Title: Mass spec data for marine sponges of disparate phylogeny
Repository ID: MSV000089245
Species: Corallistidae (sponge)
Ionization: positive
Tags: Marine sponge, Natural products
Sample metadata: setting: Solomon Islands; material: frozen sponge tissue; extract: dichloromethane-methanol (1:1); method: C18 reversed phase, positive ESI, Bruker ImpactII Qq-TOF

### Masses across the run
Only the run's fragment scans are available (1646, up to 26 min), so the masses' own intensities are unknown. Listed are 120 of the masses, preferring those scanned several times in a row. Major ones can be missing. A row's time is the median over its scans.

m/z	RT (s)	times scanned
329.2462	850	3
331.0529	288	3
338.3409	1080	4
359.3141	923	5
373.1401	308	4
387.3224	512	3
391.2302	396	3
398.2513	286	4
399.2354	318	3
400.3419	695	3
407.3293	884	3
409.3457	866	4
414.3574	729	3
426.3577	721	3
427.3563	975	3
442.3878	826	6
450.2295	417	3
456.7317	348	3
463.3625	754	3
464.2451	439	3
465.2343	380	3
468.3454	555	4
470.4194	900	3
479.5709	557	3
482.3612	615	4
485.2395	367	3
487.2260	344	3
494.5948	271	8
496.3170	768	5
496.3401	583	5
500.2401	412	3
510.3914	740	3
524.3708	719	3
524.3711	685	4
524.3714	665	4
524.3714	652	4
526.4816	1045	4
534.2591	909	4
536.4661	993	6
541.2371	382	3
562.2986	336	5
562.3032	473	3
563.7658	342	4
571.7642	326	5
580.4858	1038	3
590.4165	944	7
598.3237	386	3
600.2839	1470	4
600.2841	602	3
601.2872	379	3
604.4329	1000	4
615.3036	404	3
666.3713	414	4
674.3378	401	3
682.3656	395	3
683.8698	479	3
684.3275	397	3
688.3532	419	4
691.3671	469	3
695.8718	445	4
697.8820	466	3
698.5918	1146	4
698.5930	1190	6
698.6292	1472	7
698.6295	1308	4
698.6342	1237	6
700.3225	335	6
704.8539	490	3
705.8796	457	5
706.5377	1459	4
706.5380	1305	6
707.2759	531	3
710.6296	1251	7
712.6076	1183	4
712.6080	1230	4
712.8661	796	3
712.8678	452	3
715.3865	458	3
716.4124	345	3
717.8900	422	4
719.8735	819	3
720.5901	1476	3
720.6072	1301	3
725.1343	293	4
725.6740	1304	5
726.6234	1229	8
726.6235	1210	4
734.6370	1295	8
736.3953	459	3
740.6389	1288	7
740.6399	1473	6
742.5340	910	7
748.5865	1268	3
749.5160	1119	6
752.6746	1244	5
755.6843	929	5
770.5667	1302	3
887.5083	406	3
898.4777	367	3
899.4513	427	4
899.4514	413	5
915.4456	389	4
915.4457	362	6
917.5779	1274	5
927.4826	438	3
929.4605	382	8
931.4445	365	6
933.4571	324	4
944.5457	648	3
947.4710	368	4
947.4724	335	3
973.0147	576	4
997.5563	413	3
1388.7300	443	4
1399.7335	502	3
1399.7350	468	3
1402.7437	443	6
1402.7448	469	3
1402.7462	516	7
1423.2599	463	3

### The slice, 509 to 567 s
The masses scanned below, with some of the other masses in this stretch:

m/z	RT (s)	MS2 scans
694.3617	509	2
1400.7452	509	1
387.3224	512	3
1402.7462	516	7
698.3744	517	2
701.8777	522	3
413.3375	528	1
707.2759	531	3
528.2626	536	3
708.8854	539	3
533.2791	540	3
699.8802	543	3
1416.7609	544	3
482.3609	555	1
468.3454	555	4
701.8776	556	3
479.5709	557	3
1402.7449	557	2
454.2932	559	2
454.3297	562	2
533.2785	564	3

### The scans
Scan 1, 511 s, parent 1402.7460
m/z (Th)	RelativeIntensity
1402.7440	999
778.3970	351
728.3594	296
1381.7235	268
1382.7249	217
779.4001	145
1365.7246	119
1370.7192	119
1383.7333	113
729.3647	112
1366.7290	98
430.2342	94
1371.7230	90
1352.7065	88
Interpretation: Tentative composition C65H104N13O21+.

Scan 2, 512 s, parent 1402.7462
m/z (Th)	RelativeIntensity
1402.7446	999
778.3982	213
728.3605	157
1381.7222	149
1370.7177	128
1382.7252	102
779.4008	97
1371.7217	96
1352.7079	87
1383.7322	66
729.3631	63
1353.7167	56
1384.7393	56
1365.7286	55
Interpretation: Tentative composition C65H104N13O21+.

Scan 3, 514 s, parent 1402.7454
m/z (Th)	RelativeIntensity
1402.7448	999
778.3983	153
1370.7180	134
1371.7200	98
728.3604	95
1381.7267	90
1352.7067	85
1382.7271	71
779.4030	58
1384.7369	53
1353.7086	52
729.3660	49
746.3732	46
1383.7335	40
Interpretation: Composition C65H104N13O21+; not identified further.

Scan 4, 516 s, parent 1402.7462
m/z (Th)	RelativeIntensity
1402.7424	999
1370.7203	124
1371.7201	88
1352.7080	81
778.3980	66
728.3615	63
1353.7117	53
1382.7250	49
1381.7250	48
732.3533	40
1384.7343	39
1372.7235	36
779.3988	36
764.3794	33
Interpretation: Tentatively papuamide B, CCC(C)C=C(C)C=CC(O)C(C)(O)C(=O)NCC(=O)NC(C(=O)NC(C(=O)NC(C(=O)NC1C(=O)NC(COC)C(=O)NCC(=O)NC(C)C(=O)NC(C(C)O)C(=O)NC(C(OC)c2ccc(O)cc2)C(=O)N2CCCCC2C(=O)OC1C(C)C)C(C)C(C)C(N)=O)C(C)N)C(C)O or a related isomer (C65H103N13O21, [M+H]+). (p = 0.59).
Fragment ions: 1352.7080: C64H98N13O19+; 1370.7203: C64H100N13O20+ (loss of CH4O); 1384.7343: C65H102N13O20+ (loss of H2O); 1402.7424: precursor

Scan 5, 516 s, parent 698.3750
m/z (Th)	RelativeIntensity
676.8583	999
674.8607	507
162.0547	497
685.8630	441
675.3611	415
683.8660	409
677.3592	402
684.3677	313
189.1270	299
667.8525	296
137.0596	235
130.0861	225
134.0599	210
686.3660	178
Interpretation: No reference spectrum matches. No formula scored well.

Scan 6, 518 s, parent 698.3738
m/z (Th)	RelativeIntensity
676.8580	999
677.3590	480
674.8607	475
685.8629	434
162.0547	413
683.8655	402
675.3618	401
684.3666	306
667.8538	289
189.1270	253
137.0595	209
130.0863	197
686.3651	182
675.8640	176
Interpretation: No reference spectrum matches. No formula scored well.

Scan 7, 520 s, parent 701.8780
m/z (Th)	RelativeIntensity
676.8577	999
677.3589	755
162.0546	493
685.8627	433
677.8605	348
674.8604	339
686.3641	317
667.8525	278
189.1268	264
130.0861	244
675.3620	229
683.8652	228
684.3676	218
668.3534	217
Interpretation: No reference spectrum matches. No formula scored well. Precursor loses H2O to 683.8652, HCN to 674.8604.

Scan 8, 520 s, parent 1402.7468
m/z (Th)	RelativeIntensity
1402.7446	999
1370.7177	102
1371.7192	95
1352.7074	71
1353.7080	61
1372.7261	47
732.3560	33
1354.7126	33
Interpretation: Tentatively papuamide B, CCC(C)C=C(C)C=CC(O)C(C)(O)C(=O)NCC(=O)NC(C(=O)NC(C(=O)NC(C(=O)NC1C(=O)NC(COC)C(=O)NCC(=O)NC(C)C(=O)NC(C(C)O)C(=O)NC(C(OC)c2ccc(O)cc2)C(=O)N2CCCCC2C(=O)OC1C(C)C)C(C)C(C)C(N)=O)C(C)N)C(C)O or a related isomer (C65H103N13O21, [M+H]+). (p = 0.52). Likely class: Peptidomimetics.
Ranked candidates for C65H103N13O21 [M+H]+: 0.33 papuamide B, CCC(C)C=C(C)C=CC(O)C(C)(O)C(=O)NCC(=O)NC(C(=O)NC(C(=O)NC(C(=O)NC1C(=O)NC(COC)C(=O)NCC(=O)NC(C)C(=O)NC(C(C)O)C(=O)NC(C(OC)c2ccc(O)cc2)C(=O)N2CCCCC2C(=O)OC1C(C)C)C(C)C(C)C(N)=O)C(C)N)C(C)O; 0.67 none of these
Fragment ions: 1352.7074: C64H98N13O19+; 1370.7177: C64H100N13O20+ (loss of CH4O); 1372.7261: C64H102N13O20+ (loss of CH2O); 1402.7446: precursor

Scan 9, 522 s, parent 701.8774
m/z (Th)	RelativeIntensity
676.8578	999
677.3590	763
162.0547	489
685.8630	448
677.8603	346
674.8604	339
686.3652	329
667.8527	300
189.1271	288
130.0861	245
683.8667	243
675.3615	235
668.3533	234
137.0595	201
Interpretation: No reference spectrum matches. No formula scored well. Precursor loses H2O to 683.8667, HCN to 674.8604.

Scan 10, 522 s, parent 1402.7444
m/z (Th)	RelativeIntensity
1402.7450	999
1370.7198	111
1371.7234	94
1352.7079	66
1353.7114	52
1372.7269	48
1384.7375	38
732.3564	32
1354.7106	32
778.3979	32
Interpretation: Tentatively papuamide B, CCC(C)C=C(C)C=CC(O)C(C)(O)C(=O)NCC(=O)NC(C(=O)NC(C(=O)NC(C(=O)NC1C(=O)NC(COC)C(=O)NCC(=O)NC(C)C(=O)NC(C(C)O)C(=O)NC(C(OC)c2ccc(O)cc2)C(=O)N2CCCCC2C(=O)OC1C(C)C)C(C)C(C)C(N)=O)C(C)N)C(C)O or a related isomer (C65H103N13O21, [M+H]+). (p = 0.52). Likely class: Peptidomimetics.
Ranked candidates for C65H103N13O21 [M+H]+: 0.33 papuamide B, CCC(C)C=C(C)C=CC(O)C(C)(O)C(=O)NCC(=O)NC(C(=O)NC(C(=O)NC(C(=O)NC1C(=O)NC(COC)C(=O)NCC(=O)NC(C)C(=O)NC(C(C)O)C(=O)NC(C(OC)c2ccc(O)cc2)C(=O)N2CCCCC2C(=O)OC1C(C)C)C(C)C(C)C(N)=O)C(C)N)C(C)O; 0.67 none of these
Fragment ions: 1352.7079: C64H98N13O19+; 1370.7198: C64H100N13O20+ (loss of CH4O); 1372.7269: C64H102N13O20+ (loss of CH2O); 1384.7375: C65H102N13O20+ (loss of H2O); 1402.7450: precursor

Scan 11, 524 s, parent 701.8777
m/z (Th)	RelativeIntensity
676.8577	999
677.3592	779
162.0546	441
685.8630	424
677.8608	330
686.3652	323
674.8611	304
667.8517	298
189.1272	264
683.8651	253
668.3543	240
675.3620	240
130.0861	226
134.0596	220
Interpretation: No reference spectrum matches. No formula scored well. Precursor loses H2O to 683.8651, HCN to 674.8611.

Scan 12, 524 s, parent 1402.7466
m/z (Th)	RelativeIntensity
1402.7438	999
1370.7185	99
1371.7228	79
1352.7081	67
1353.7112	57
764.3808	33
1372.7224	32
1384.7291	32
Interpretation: Tentatively papuamide B, CCC(C)C=C(C)C=CC(O)C(C)(O)C(=O)NCC(=O)NC(C(=O)NC(C(=O)NC(C(=O)NC1C(=O)NC(COC)C(=O)NCC(=O)NC(C)C(=O)NC(C(C)O)C(=O)NC(C(OC)c2ccc(O)cc2)C(=O)N2CCCCC2C(=O)OC1C(C)C)C(C)C(C)C(N)=O)C(C)N)C(C)O or a related isomer (C65H103N13O21, [M+H]+). (p = 0.51). Likely class: Peptidomimetics.
Ranked candidates for C65H103N13O21 [M+H]+: 0.33 papuamide B, CCC(C)C=C(C)C=CC(O)C(C)(O)C(=O)NCC(=O)NC(C(=O)NC(C(=O)NC(C(=O)NC1C(=O)NC(COC)C(=O)NCC(=O)NC(C)C(=O)NC(C(C)O)C(=O)NC(C(OC)c2ccc(O)cc2)C(=O)N2CCCCC2C(=O)OC1C(C)C)C(C)C(C)C(N)=O)C(C)N)C(C)O; 0.67 none of these
Fragment ions: 1352.7081: C64H98N13O19+; 1370.7185: C64H100N13O20+ (loss of CH4O); 1384.7291: C65H102N13O20+ (loss of H2O); 1402.7438: precursor

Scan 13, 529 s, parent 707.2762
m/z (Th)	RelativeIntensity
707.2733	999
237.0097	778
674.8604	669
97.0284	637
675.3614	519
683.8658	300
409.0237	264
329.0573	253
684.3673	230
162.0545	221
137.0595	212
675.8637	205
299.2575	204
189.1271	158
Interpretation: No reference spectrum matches. No formula scored well.

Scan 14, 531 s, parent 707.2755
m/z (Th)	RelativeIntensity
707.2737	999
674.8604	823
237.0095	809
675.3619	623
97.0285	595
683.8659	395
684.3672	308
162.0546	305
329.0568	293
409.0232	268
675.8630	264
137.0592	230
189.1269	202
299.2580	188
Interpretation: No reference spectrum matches. No formula scored well.

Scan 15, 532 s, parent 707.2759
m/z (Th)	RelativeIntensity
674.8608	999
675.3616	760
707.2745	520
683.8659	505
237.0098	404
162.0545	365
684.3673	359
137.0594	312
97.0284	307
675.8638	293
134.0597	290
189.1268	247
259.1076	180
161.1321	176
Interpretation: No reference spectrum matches. No formula scored well. Small ions: 161.1321 C12H17+.

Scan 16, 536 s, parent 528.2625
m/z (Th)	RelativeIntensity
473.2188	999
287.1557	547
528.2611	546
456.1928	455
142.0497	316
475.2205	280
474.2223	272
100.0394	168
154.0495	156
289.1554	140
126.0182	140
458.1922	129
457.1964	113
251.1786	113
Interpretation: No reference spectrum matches. Candidate ion formulas, none certain: C26H42NO8S+ 0.27. Small ions: 126.0182 C5H4NO3+, 100.0394 C4H6NO2+.

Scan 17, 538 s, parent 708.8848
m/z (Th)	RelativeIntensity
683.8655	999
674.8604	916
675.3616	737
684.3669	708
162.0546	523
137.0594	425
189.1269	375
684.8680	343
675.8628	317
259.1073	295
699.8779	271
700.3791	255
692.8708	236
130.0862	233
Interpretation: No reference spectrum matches. No formula scored well.

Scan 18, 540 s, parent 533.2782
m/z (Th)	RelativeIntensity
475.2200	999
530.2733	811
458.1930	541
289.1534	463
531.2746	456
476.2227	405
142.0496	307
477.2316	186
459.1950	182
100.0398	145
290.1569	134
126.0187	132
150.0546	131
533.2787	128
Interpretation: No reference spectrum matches. No formula scored well. Small ions: 100.0398 C4H6NO2+.

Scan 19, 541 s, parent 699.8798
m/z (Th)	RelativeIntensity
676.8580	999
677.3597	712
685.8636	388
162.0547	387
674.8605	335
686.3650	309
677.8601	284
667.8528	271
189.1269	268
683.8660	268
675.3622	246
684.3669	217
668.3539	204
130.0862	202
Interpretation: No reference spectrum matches. No formula scored well. Precursor loses CH4O to 667.8528.

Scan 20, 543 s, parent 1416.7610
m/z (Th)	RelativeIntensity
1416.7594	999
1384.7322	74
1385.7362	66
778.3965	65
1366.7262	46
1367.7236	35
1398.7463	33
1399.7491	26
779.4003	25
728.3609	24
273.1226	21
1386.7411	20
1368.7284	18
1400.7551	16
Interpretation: Tentatively CCC(C)C=C(C)C=CC(O)C(C)(O)C(=O)NCC(=O)NC(C(=O)NC(C(=O)NC(C(=O)NC1C(=O)NC(COC)C(=O)NCC(=O)NC(C)C(=O)N(C)C(C(C)O)C(=O)NC(C(OC)c2ccc(O)cc2)C(=O)N2CCCCC2C(=O)OC1C(C)C)C(C)C(C)C(N)=O)C(C)N)C(C)O or a related isomer (C66H105N13O21, [M+H]+). (p = 0.52). Likely class: Peptidomimetics.
Fragment ions: 1384.7322: C65H102N13O20+ (loss of CH4O); 1398.7463: C66H104N13O20+ (loss of H2O); 1416.7594: precursor

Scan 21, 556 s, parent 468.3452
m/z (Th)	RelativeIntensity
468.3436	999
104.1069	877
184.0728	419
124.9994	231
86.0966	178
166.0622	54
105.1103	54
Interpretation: A weak lead: LPC O-15:0, C23H50NO6P, [M+H]+. A better scan would help confirm this. (p = 0.64).
Fragment ions: 86.0966: C5H12N+; 104.1069: C5H14NO+; 124.9994: C2H6O4P+; 166.0622: C5H13NO3P+; 468.3436: precursor

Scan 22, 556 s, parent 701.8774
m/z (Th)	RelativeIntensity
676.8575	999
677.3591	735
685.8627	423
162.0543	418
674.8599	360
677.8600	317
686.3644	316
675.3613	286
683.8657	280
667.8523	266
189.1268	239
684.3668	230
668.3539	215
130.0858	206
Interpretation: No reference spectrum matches. No formula scored well. Precursor loses H2O to 683.8657, HCN to 674.8599.

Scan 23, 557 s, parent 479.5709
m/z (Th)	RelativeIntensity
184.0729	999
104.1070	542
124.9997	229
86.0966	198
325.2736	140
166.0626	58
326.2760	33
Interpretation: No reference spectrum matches. No formula scored well. Small ions: 104.1070 C5H14NO+, 86.0966 C5H12N+. Possible markers: 104.1070 (choline).

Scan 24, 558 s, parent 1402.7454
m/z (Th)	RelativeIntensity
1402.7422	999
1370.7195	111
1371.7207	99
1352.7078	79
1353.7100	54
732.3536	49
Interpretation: Tentatively papuamide B, CCC(C)C=C(C)C=CC(O)C(C)(O)C(=O)NCC(=O)NC(C(=O)NC(C(=O)NC(C(=O)NC1C(=O)NC(COC)C(=O)NCC(=O)NC(C)C(=O)NC(C(C)O)C(=O)NC(C(OC)c2ccc(O)cc2)C(=O)N2CCCCC2C(=O)OC1C(C)C)C(C)C(C)C(N)=O)C(C)N)C(C)O or a related isomer (C65H103N13O21, [M+H]+). (p = 0.53). Likely class: Peptidomimetics.
Ranked candidates for C65H103N13O21 [M+H]+: 0.37 papuamide B, CCC(C)C=C(C)C=CC(O)C(C)(O)C(=O)NCC(=O)NC(C(=O)NC(C(=O)NC(C(=O)NC1C(=O)NC(COC)C(=O)NCC(=O)NC(C)C(=O)NC(C(C)O)C(=O)NC(C(OC)c2ccc(O)cc2)C(=O)N2CCCCC2C(=O)OC1C(C)C)C(C)C(C)C(N)=O)C(C)N)C(C)O; 0.06 CCC(C)C=C(C)C=CC(O)C(C)(O)C(=O)NCC(=O)NC(C(=O)NC(C(=O)NC(C(=O)NC1C(=O)NC(COC)C(=O)NCC(=O)NC(C)C(=O)NC(C(C)O)C(=O)NC(Cc2ccc(O)c(OC)c2)C(=O)N2CCCCC2C(=O)OC1C(C)C)C(C)C(C)C(N)=O)C(C)N)C(C)O; 0.57 none of these
Fragment ions: 1352.7078: C64H98N13O19+; 1370.7195: C64H100N13O20+ (loss of CH4O); 1402.7422: precursor

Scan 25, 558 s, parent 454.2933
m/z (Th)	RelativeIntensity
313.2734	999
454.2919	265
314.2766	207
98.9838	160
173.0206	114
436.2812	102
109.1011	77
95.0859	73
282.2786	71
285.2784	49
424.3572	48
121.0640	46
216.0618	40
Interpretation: [M+H]+ of LPE 16:0, C21H44NO7P (rule-based lipid annotation).
Fragment ions: 95.0859: C7H11+; 98.9838: H4O4P+; 109.1011: C8H13+; 121.0640: C8H9O+; 216.0618: C5H15NO6P+; 282.2786: C18H36NO+; 285.2784: C18H37O2+; 313.2734: C19H37O3+; 436.2812: C21H43NO6P+ (loss of H2O); 454.2919: precursor

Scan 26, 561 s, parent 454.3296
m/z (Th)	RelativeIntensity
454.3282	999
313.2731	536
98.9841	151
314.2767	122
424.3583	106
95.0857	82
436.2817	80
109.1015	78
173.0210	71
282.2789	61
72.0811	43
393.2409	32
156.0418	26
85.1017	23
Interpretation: Likely formula C22H48NO6P ([M+H]+, ion C22H49NO6P+). (p = 0.87). Likely class: Glycerophospholipids. A better scan would help confirm this.
Ranked candidates for C22H48NO6P [M+H]+: 0.17 CCCCCCCCCCCCCCCCOCC(O)COP(=O)(O)OCCNC; 0.83 none of these
Fragment ions: 72.0811: C4H10N+; 85.1017: C6H13+; 95.0857: C7H11+; 98.9841: H4O4P+; 109.1015: C8H13+; 156.0418: C3H11NO4P+; 282.2789: C18H36NO+; 313.2731: C19H37O3+; 454.3282: precursor

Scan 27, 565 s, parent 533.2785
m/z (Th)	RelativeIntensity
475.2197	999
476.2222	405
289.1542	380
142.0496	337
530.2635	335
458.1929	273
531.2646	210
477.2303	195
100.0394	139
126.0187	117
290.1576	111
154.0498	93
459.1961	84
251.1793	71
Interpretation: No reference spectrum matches. No formula scored well. Small ions: 126.0187 C5H4NO3+, 100.0394 C4H6NO2+.

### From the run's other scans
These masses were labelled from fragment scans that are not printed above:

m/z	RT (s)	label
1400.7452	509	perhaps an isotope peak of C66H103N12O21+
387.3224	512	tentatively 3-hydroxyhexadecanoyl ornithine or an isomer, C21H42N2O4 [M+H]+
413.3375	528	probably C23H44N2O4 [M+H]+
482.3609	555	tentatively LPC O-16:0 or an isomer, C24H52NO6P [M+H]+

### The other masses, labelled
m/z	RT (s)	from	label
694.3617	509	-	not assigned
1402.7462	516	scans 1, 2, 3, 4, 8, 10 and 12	tentatively papuamide B or an isomer, C65H103N13O21 [M+H]+
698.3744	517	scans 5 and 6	not assigned
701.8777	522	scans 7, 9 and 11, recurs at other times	not assigned (perhaps background, or a peak's tail)
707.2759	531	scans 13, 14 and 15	not assigned
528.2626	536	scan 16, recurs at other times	not assigned (perhaps background, or a peak's tail)
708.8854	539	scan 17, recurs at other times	not assigned (perhaps background, or a peak's tail)
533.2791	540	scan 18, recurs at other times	not assigned (perhaps background, or a peak's tail)
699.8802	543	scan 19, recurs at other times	not assigned (perhaps background, or a peak's tail)
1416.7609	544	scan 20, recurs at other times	tentatively CCC(C)C=C(C)C=CC(O)C(C)(O)C(=O)NCC(=O)NC(C(=O)NC(C(=O)NC(C(=O)NC1C(=O)NC(COC)C(=O)NCC(=O)NC(C)C(=O)N(C)C(C(C)O)C(=O)NC(C(OC)c2ccc(O)cc2)C(=O)N2CCCCC2C(=O)OC1C(C)C)C(C)C(C)C(N)=O)C(C)N)C(C)O or an isomer, C66H105N13O21 [M+H]+ (perhaps background, or a peak's tail)
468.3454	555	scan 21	tentatively LPC O-15:0, C23H50NO6P [M+H]+
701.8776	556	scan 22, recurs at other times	not assigned (perhaps background, or a peak's tail)
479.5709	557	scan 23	not assigned
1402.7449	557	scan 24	tentatively papuamide B or an isomer, C65H103N13O21 [M+H]+
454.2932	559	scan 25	LPE 16:0, C21H44NO7P [M+H]+
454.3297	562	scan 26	probably C22H48NO6P [M+H]+
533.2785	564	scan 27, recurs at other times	not assigned (perhaps background, or a peak's tail)